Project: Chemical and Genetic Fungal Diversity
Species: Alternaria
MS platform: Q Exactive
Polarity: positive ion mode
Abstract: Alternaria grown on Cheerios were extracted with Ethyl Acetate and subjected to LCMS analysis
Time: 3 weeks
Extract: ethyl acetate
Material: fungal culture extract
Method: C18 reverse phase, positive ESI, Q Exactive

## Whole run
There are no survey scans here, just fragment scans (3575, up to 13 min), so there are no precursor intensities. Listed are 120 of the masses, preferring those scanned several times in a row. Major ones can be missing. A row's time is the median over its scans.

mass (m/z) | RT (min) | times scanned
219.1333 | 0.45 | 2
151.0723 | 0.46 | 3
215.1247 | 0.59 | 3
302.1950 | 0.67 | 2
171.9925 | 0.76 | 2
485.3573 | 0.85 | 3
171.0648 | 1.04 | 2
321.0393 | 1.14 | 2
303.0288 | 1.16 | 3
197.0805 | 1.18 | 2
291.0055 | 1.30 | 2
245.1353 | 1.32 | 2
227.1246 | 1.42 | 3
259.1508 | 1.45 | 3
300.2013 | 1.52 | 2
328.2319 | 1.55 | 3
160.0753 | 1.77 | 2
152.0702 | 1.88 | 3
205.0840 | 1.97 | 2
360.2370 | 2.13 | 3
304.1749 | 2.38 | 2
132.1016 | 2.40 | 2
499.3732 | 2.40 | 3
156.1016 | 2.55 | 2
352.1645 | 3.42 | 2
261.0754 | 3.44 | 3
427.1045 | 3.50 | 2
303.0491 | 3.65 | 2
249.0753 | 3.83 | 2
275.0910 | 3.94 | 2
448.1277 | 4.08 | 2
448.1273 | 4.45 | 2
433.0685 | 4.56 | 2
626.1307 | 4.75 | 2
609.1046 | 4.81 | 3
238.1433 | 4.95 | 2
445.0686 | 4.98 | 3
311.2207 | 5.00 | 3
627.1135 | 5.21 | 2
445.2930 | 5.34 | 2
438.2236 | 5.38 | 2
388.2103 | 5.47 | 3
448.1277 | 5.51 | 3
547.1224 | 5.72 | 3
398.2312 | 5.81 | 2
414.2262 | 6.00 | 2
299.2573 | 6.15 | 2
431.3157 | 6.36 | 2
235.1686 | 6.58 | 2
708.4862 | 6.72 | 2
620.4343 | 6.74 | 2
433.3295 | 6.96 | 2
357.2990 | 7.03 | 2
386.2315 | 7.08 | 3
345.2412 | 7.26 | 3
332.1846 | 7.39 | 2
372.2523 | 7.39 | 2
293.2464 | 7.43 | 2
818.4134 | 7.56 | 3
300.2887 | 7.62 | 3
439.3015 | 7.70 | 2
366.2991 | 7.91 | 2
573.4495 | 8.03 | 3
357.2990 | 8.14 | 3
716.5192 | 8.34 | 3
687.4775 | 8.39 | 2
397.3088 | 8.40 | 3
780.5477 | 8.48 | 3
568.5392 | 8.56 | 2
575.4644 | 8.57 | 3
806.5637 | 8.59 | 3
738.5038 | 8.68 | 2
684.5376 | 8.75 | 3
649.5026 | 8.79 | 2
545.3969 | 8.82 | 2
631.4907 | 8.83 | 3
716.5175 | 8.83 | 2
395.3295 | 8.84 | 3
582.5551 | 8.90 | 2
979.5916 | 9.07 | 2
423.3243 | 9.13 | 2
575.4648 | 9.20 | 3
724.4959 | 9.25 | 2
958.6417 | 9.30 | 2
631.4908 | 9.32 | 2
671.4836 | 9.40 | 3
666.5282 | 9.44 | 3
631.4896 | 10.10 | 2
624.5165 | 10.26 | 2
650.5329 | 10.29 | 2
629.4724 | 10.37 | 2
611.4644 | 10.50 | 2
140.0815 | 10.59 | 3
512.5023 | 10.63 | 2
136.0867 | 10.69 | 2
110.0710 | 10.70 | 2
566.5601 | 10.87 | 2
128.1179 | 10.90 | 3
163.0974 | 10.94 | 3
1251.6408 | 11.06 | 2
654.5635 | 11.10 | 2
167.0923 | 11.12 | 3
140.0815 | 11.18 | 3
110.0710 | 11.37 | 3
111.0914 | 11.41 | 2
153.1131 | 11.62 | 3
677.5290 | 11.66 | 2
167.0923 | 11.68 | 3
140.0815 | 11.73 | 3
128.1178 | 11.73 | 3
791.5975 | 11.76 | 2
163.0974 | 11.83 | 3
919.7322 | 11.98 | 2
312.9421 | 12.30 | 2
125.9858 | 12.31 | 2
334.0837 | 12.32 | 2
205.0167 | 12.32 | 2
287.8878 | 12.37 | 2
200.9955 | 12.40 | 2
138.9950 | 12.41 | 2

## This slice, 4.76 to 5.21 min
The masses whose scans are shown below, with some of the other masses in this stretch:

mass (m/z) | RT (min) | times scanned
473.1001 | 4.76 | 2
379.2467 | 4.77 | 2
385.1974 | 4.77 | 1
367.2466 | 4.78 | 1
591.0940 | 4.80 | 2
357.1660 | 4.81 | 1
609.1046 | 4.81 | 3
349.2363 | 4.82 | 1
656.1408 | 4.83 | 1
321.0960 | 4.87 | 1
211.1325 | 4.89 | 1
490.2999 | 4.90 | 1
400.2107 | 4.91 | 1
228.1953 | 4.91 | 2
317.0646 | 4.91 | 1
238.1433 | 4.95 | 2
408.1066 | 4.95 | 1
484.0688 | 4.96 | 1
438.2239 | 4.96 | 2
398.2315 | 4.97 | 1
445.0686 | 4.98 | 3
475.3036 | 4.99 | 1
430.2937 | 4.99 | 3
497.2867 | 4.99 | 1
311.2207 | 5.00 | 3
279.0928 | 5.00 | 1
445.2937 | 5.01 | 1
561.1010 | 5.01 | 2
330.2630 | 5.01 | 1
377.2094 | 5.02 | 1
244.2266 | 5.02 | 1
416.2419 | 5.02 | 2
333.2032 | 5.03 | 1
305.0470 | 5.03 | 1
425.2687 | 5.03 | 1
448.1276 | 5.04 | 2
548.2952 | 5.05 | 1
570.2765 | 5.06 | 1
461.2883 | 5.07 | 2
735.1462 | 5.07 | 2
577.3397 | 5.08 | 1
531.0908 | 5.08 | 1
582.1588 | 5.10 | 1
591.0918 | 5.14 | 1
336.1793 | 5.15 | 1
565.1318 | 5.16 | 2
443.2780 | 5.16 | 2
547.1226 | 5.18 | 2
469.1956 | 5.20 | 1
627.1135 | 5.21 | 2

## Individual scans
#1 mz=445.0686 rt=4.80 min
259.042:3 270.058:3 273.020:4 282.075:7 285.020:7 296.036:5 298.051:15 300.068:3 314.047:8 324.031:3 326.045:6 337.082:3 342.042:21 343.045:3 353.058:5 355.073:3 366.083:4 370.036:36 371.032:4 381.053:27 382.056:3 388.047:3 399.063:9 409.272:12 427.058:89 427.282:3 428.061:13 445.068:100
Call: Best ion formula, uncertain: C20H17N2O8S+. (p = 0.59).
Peaks: 273.020 C14H9O4S+; 282.075 C16H12NO4+; 285.020 C15H9O4S+; 296.036 C16H10NO3S+; 314.047 C16H12NO4S+; 342.042 C17H12NO5S+; 353.058 C18H13N2O4S+ (C2H4O4 lost); 370.036 C18H12NO6S+ (C2H5NO2 lost); 371.032 C17H11N2O6S+ (C3H6O2 lost); 381.053 C19H13N2O5S+ (CH2O2 + H2O lost); 399.063 C19H15N2O6S+ (CH2O2 lost); 427.058 C20H15N2O7S+ (H2O lost); 445.068 C20H17N2O8S+ (precursor)

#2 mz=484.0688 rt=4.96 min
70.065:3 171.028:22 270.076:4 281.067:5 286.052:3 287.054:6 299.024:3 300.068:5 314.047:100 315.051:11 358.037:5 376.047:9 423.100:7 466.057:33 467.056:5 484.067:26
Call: Neutral losses: H2O to 466.057. By mass alone: 171.028 C7H7O5+. Tentative formulas, best first: C23H18NO9S+, score 0.18. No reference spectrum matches.

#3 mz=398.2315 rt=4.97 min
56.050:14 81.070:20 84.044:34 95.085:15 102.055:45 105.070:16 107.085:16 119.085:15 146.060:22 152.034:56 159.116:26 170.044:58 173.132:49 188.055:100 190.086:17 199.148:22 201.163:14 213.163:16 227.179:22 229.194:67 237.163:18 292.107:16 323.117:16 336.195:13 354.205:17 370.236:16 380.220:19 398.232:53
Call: Ion C24H32NO4+, likely [M+H]+ of C24H31NO4; structure open. (p = 0.91). Class: Pyrrolines.
Peaks: 56.050 C3H6N+; 81.070 C6H9+; 84.044 C4H6NO+; 95.085 C7H11+; 102.055 C4H8NO2+; 105.070 C8H9+; 107.085 C8H11+; 119.085 C9H11+; 146.060 C9H8NO+; 152.034 C7H6NO3+; 159.116 C12H15+; 170.044 C7H8NO4+; 173.132 C13H17+; 190.086 C11H12NO2+; 199.148 C15H19+; 201.163 C15H21+; 213.163 C16H21+; 227.179 C17H23+; 229.194 C17H25+; 237.163 C18H21+; 336.195 C22H26NO2+ (C2H6O2 lost); 354.205 C22H28NO3+ (C2H4O lost); 370.236 C23H32NO3+ (CO lost); 380.220 C24H30NO3+ (H2O lost); 398.232 C24H32NO4+ (precursor)
Chance of each structure for C24H31NO4 [M+H]+: Altercrasin E, CC=CC1C=C2C=CC3CC(C)CCC3C2(C)C(=O)C12C(=O)NC(C(C)O)C2=O, p=15%; CC=CC=CC1C=CC2CC(C)C=CC2C1(C)C(O)=C1C(=O)NC(C(C)O)C1=O (in silico), p=10%; not listed, p=75%

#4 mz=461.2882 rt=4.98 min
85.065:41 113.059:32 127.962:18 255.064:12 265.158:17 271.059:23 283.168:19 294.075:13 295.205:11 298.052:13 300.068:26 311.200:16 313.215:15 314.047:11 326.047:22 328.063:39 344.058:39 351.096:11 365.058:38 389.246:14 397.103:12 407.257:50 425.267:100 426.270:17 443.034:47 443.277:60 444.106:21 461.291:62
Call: Ion C27H41O6+, likely [M+H]+ of C27H40O6; structure open. (p = 0.76). Class: Steroids and steroid derivatives.
Peaks: 85.065 C5H9O+; 113.059 C6H9O2+; 283.168 C19H23O2+; 295.205 C21H27O+; 311.200 C21H27O2+; 313.215 C21H29O2+; 389.246 C27H33O2+; 407.257 C27H35O3+ (3 H2O lost); 425.267 C27H37O4+ (2 H2O lost); 443.277 C27H39O5+ (H2O lost); 461.291 C27H41O6+ (precursor)
Chance of each structure for C27H40O6 [M+H]+: Lucidenic acid N, CC(CCC(=O)O)C1CC(=O)C2(C)C3=C(C(=O)CC12C)C1(C)CCC(O)C(C)(C)C1CC3O, p=31%; Namogenin c, C=C1CCC2(OC1)OC1CC3(O)C4CC=C5CC(O)CC(O)C5(C)C4CCC3(C)C1(O)C2C, p=4%; not listed, p=65%

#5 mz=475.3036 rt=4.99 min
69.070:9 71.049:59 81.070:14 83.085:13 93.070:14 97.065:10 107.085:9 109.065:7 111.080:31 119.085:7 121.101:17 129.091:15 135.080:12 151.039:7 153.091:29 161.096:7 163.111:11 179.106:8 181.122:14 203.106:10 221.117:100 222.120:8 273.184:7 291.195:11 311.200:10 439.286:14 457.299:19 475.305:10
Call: Best ion formula, uncertain: C28H43O6+. (p = 0.89).
Peaks: 69.070 C5H9+; 71.049 C4H7O+; 81.070 C6H9+; 83.085 C6H11+; 93.070 C7H9+; 97.065 C6H9O+; 107.085 C8H11+; 109.065 C7H9O+; 111.080 C7H11O+; 119.085 C9H11+; 129.091 C7H13O2+; 135.080 C9H11O+; 151.039 C8H7O3+; 153.091 C9H13O2+; 161.096 C11H13O+; 163.111 C11H15O+; 179.106 C11H15O2+; 181.122 C11H17O2+; 203.106 C13H15O2+; 221.117 C13H17O3+; 273.184 C18H25O2+; 291.195 C18H27O3+; 311.200 C21H27O2+; 475.305 C28H43O6+ (precursor)

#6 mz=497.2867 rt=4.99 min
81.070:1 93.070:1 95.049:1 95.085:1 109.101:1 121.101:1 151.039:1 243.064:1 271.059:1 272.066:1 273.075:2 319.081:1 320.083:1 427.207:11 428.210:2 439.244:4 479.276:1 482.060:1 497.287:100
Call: Ion C28H42NaO6+, likely [M+Na]+ of C28H42O6; structure open. (p = 0.89).
Peaks: 81.070 C6H9+; 93.070 C7H9+; 95.049 C6H7O+; 95.085 C7H11+; 109.101 C8H13+; 151.039 C8H7O3+; 243.064 C14H11O4+; 273.075 C15H13O5+; 427.207 C23H32NaO6+ (C5H10 lost); 439.244 C25H36NaO5+ (C3H6O lost); 479.276 C28H40NaO5+ (H2O lost); 497.287 C28H42NaO6+ (precursor)

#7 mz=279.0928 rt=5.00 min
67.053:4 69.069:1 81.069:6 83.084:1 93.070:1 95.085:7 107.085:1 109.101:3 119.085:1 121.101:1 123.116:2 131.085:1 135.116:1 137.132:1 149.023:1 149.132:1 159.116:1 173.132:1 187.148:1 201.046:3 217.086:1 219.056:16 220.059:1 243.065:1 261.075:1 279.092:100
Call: Ion formula C18H16OP+; adduct and structure open.

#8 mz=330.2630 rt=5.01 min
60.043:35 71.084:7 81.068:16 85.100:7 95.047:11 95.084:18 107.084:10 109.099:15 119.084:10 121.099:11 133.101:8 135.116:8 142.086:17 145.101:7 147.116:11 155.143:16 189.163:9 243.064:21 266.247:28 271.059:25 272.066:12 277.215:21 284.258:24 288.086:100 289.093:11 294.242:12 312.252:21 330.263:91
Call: Ion formula C18H36NO4+; adduct and structure open. This scan alone may not settle the call.

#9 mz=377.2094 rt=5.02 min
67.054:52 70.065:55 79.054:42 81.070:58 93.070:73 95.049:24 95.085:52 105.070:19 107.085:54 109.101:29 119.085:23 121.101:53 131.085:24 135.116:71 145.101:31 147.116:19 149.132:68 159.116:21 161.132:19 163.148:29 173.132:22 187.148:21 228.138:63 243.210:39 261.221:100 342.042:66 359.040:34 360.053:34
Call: By mass alone: 173.132 C13H17+, 163.148 C12H19+, 161.132 C12H17+, 159.116 C12H15+, 149.132 C11H17+, 147.116 C11H15+, 145.101 C11H13+, 135.116 C10H15+, 131.085 C10H11+, 119.085 C9H11+, 109.101 C8H13+, 107.085 C8H11+, 105.070 C8H9+, 95.085 C7H11+, 95.049 C6H7O+, 93.070 C7H9+, 81.070 C6H9+, 79.054 C6H7+, 70.065 C4H8N+, 67.054 C5H7+. Tentative formulas, best first: C20H30ClN4O+, score 0.22. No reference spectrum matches.

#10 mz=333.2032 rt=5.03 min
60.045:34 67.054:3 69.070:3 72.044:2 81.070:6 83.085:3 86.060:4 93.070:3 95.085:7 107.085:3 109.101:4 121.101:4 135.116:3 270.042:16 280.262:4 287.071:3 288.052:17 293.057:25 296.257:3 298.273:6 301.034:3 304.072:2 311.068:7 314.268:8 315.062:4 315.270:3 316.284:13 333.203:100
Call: Best ion formula, uncertain: C18H30NaO4+. This scan alone may not settle the call.

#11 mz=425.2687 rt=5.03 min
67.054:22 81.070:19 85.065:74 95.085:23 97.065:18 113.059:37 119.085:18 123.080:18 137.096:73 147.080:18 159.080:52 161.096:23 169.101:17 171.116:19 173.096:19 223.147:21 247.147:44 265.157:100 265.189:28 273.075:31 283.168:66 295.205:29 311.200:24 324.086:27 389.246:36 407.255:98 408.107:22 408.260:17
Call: Appears at about the same time as scan 4, and the two masses fit one molecule, C27H40O6, as [M+H]+ there and [M+H-2H2O]+ here. From this scan alone: By mass alone: 171.116 C13H15+, 169.101 C13H13+, 137.096 C9H13O+, 123.080 C8H11O+, 119.085 C9H11+, 113.059 C6H9O2+, 97.065 C6H9O+, 95.085 C7H11+, 85.065 C5H9O+, 81.070 C6H9+, 67.054 C5H7+. No confident formula. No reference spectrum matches.

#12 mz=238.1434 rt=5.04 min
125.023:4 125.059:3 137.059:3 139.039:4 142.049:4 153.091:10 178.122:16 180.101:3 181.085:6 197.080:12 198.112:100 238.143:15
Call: Ion formula C13H20NO3+; adduct and structure open. (p = 1.00).
Peaks: 153.091 C9H13O2+ (C4H7NO lost); 178.122 C11H16NO+ (C2H4O2 lost); 181.085 C10H13O3+ (C3H7N lost); 198.112 C10H16NO3+ (C3H4 lost); 238.143 C13H20NO3+ (precursor)

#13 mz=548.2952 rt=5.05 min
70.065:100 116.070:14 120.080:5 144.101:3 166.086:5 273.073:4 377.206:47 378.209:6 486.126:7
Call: By mass alone: 120.080 C8H10N+, 116.070 C5H10NO2+, 70.065 C4H8N+. Tentative formulas, best first: C28H42N3O8+, score 0.11. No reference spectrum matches.

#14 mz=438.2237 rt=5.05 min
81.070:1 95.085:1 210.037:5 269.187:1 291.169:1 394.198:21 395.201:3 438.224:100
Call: Ion C24H33NNaO5+, likely [M+Na]+ of C24H33NO5; structure open. (p = 0.96).
Peaks: 81.070 C6H9+; 210.037 C7H9NNaO5+; 394.198 C22H29NNaO4+ (C2H4O lost); 438.224 C24H33NNaO5+ (precursor)

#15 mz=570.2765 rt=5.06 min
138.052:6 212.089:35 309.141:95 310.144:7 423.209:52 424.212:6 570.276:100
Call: Ion C28H41N3NaO8+, likely [M+Na]+ of C28H41N3O8; structure open. (p = 0.82).
Peaks: 138.052 C5H9NNaO2+; 212.089 C8H15NNaO4+; 309.141 C13H22N2NaO5+; 423.209 C19H32N2NaO7+; 570.276 C28H41N3NaO8+ (precursor)

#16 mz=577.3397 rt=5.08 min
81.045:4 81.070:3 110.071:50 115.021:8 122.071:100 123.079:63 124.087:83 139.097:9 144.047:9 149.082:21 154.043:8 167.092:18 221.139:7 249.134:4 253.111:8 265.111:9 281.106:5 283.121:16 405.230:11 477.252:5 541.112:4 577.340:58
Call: By mass alone: 167.092 C7H11N4O+, 149.082 C7H9N4+, 139.097 C6H11N4+, 124.087 C6H10N3+, 122.071 C6H8N3+, 110.071 C5H8N3+. Tentative formulas, best first: C30H49N4O5S+, score 0.46. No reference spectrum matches.

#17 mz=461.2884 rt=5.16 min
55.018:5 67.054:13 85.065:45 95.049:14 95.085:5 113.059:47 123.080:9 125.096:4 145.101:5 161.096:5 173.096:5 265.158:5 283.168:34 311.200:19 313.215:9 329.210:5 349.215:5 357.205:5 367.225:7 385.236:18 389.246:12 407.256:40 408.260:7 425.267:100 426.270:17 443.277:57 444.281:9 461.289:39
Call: Ion formula C27H41O6+; adduct and structure open. (p = 1.00).
Peaks: 55.018 C3H3O+; 67.054 C5H7+; 85.065 C5H9O+; 95.049 C6H7O+; 95.085 C7H11+; 113.059 C6H9O2+; 123.080 C8H11O+; 125.096 C8H13O+; 145.101 C11H13+; 161.096 C11H13O+; 173.096 C12H13O+; 283.168 C19H23O2+; 311.200 C21H27O2+; 313.215 C21H29O2+; 329.210 C21H29O3+; 349.215 C24H29O2+; 357.205 C22H29O4+; 367.225 C24H31O3+; 385.236 C24H33O4+ (C3H8O2 lost); 389.246 C27H33O2+; 407.256 C27H35O3+ (3 H2O lost); 425.267 C27H37O4+ (2 H2O lost); 443.277 C27H39O5+ (H2O lost); 461.289 C27H41O6+ (precursor)

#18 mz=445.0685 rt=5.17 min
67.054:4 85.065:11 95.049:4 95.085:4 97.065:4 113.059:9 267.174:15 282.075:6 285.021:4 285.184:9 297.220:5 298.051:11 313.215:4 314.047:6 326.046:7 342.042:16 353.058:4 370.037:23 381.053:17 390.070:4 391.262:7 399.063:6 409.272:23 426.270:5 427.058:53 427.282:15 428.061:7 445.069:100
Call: Best ion formula, uncertain: C20H17N2O8S+. (p = 0.81).
Peaks: 67.054 C5H7+; 85.065 C5H9O+; 95.049 C6H7O+; 97.065 C6H9O+; 113.059 C6H9O2+; 282.075 C16H12NO4+; 285.021 C15H9O4S+; 314.047 C16H12NO4S+; 342.042 C17H12NO5S+; 353.058 C18H13N2O4S+ (C2H4O4 lost); 370.037 C18H12NO6S+ (C2H5NO2 lost); 381.053 C19H13N2O5S+ (CH2O2 + H2O lost); 399.063 C19H15N2O6S+ (CH2O2 lost); 427.058 C20H15N2O7S+ (H2O lost); 445.069 C20H17N2O8S+ (precursor)

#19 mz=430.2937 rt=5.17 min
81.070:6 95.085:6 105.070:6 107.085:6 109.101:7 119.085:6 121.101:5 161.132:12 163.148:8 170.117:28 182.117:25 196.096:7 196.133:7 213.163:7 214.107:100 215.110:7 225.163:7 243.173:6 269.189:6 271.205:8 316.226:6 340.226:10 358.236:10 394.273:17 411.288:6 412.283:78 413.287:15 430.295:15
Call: C26H39NO4, [M+H]+, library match (level 2). SMILES CCC(C)c1c(O)c(C(=O)C2C3C(C)CC(C)CC3C=CC2C2(C)OC2C)c(O)n1C.
Peaks: 81.070 C6H9+; 95.085 C7H11+; 105.070 C8H9+; 107.085 C8H11+; 109.101 C8H13+; 119.085 C9H11+; 161.132 C12H17+; 163.148 C12H19+; 170.117 C9H16NO2+ from *c1c(O)c(C(C)CC)n(C)c1O; 182.117 C10H16NO2+; 196.096 C10H14NO3+ from *C(=O)c1c(O)c(C(C)CC)n(C)c1O; 196.133 C11H18NO2+; 213.163 C16H21+; 214.107 C10H16NO4+; 225.163 C17H21+; 243.173 C17H23O+; 316.226 C20H30NO2+; 340.226 C22H30NO2+ (C4H10O2 lost); 358.236 C22H32NO3+ from *C1C=CC2CC(C)CC(C)C2C1C(=O)c1c(O)c(C(C)CC)n(C)c1O; 394.273 C26H36NO2+ (2 H2O lost); 412.283 C26H38NO3+ (H2O lost); 430.295 C26H40NO4+ (precursor)

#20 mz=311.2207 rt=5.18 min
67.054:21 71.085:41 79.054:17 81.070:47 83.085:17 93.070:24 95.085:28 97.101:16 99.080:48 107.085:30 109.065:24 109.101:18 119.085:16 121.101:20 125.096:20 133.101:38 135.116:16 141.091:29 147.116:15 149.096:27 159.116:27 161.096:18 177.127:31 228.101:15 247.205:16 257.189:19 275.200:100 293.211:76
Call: Level 4: C18H31O4+.
Peaks: 67.054 C5H7+; 71.085 C5H11+; 79.054 C6H7+; 81.070 C6H9+; 83.085 C6H11+; 93.070 C7H9+; 95.085 C7H11+; 97.101 C7H13+; 99.080 C6H11O+; 107.085 C8H11+; 109.065 C7H9O+; 109.101 C8H13+; 119.085 C9H11+; 125.096 C8H13O+; 133.101 C10H13+; 135.116 C10H15+; 141.091 C8H13O2+; 147.116 C11H15+; 149.096 C10H13O+; 159.116 C12H15+; 161.096 C11H13O+; 177.127 C12H17O+; 247.205 C17H27O+ (CH2O2 + H2O lost); 257.189 C18H25O+ (3 H2O lost); 275.200 C18H27O2+ (2 H2O lost); 293.211 C18H29O3+ (H2O lost)

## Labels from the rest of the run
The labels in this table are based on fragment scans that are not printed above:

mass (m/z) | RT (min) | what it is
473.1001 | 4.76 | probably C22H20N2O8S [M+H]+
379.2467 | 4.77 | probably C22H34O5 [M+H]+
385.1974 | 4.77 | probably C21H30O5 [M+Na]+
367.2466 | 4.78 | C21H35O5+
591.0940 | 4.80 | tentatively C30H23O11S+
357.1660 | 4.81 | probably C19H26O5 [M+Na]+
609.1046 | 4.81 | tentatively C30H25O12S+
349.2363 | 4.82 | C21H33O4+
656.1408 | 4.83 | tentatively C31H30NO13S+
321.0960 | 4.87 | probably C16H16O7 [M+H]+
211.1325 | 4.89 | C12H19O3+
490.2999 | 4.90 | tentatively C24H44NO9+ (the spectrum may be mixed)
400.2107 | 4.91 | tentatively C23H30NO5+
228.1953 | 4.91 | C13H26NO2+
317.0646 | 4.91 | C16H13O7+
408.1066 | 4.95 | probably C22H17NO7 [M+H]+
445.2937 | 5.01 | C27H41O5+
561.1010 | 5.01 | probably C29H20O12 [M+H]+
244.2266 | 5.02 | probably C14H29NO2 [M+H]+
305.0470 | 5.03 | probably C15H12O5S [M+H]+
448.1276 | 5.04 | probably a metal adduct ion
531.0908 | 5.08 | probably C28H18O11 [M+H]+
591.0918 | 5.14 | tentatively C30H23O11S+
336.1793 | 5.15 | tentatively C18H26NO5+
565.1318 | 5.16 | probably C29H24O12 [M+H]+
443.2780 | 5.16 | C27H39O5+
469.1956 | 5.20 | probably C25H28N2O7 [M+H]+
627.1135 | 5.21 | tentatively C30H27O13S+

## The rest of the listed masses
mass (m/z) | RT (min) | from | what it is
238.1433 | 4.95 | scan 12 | C13H20NO3+
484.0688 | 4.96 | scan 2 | unlabelled
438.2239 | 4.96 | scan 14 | probably C24H33NO5 [M+Na]+
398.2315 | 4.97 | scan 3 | probably C24H31NO4 [M+H]+
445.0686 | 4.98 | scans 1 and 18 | tentatively C20H17N2O8S+
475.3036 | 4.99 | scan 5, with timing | probably [M+H]+ of the molecule that gives 497.2867 (C28H42O6)
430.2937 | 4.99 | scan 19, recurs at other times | putatively CCC(C)c1c(O)c(C(=O)C2C3C(C)CC(C)CC3C=CC2C2(C)OC2C)c(O)n1C, C26H39NO4 [M+H]+ (perhaps background, or a peak's tail)
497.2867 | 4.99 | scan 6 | probably C28H42O6 [M+Na]+
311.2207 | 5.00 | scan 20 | C18H31O4+
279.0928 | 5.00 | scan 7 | probably C18H16OP+
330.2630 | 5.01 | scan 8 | probably C18H36NO4+
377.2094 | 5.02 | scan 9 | unlabelled
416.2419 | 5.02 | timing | probably [M+H]+ of the molecule that gives 438.2239 (C24H33NO5)
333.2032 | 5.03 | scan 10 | tentatively C18H30NaO4+
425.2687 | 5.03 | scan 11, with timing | probably [M+H-2H2O]+ of the molecule that gives 461.2883 (C27H40O6)
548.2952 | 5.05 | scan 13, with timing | probably [M+H]+ of the molecule that gives 570.2765 (C28H41N3O8)
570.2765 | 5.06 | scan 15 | probably C28H41N3O8 [M+Na]+
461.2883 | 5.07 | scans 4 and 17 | probably C27H40O6 [M+H]+
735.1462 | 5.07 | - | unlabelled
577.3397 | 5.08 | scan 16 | unlabelled
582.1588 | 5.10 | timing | probably [M+NH4]+ of the molecule that gives 565.1318 (C29H24O12)
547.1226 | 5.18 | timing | probably [M+H-H2O]+ of the molecule that gives 565.1318 (C29H24O12)

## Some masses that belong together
- At 4.96 min, 2 masses probably come from one molecule, C24H33NO5: 438.2239 [M+Na]+ and 416.2419 [M+H]+.
- At 4.99 min, 2 masses probably come from one molecule, C28H42O6: 497.2867 [M+Na]+ and 475.3036 [M+H]+.
- At 5.06 min, 2 masses probably come from one molecule, C28H41N3O8: 570.2765 [M+Na]+ and 548.2952 [M+H]+.
- At 5.07 min, 2 masses probably come from one molecule, C27H40O6: 461.2883 [M+H]+ and 425.2687 [M+H-2H2O]+.
- At 5.16 min, 3 masses probably come from one molecule, C29H24O12: 565.1318 [M+H]+, 582.1588 [M+NH4]+ and 547.1226 [M+H-H2O]+.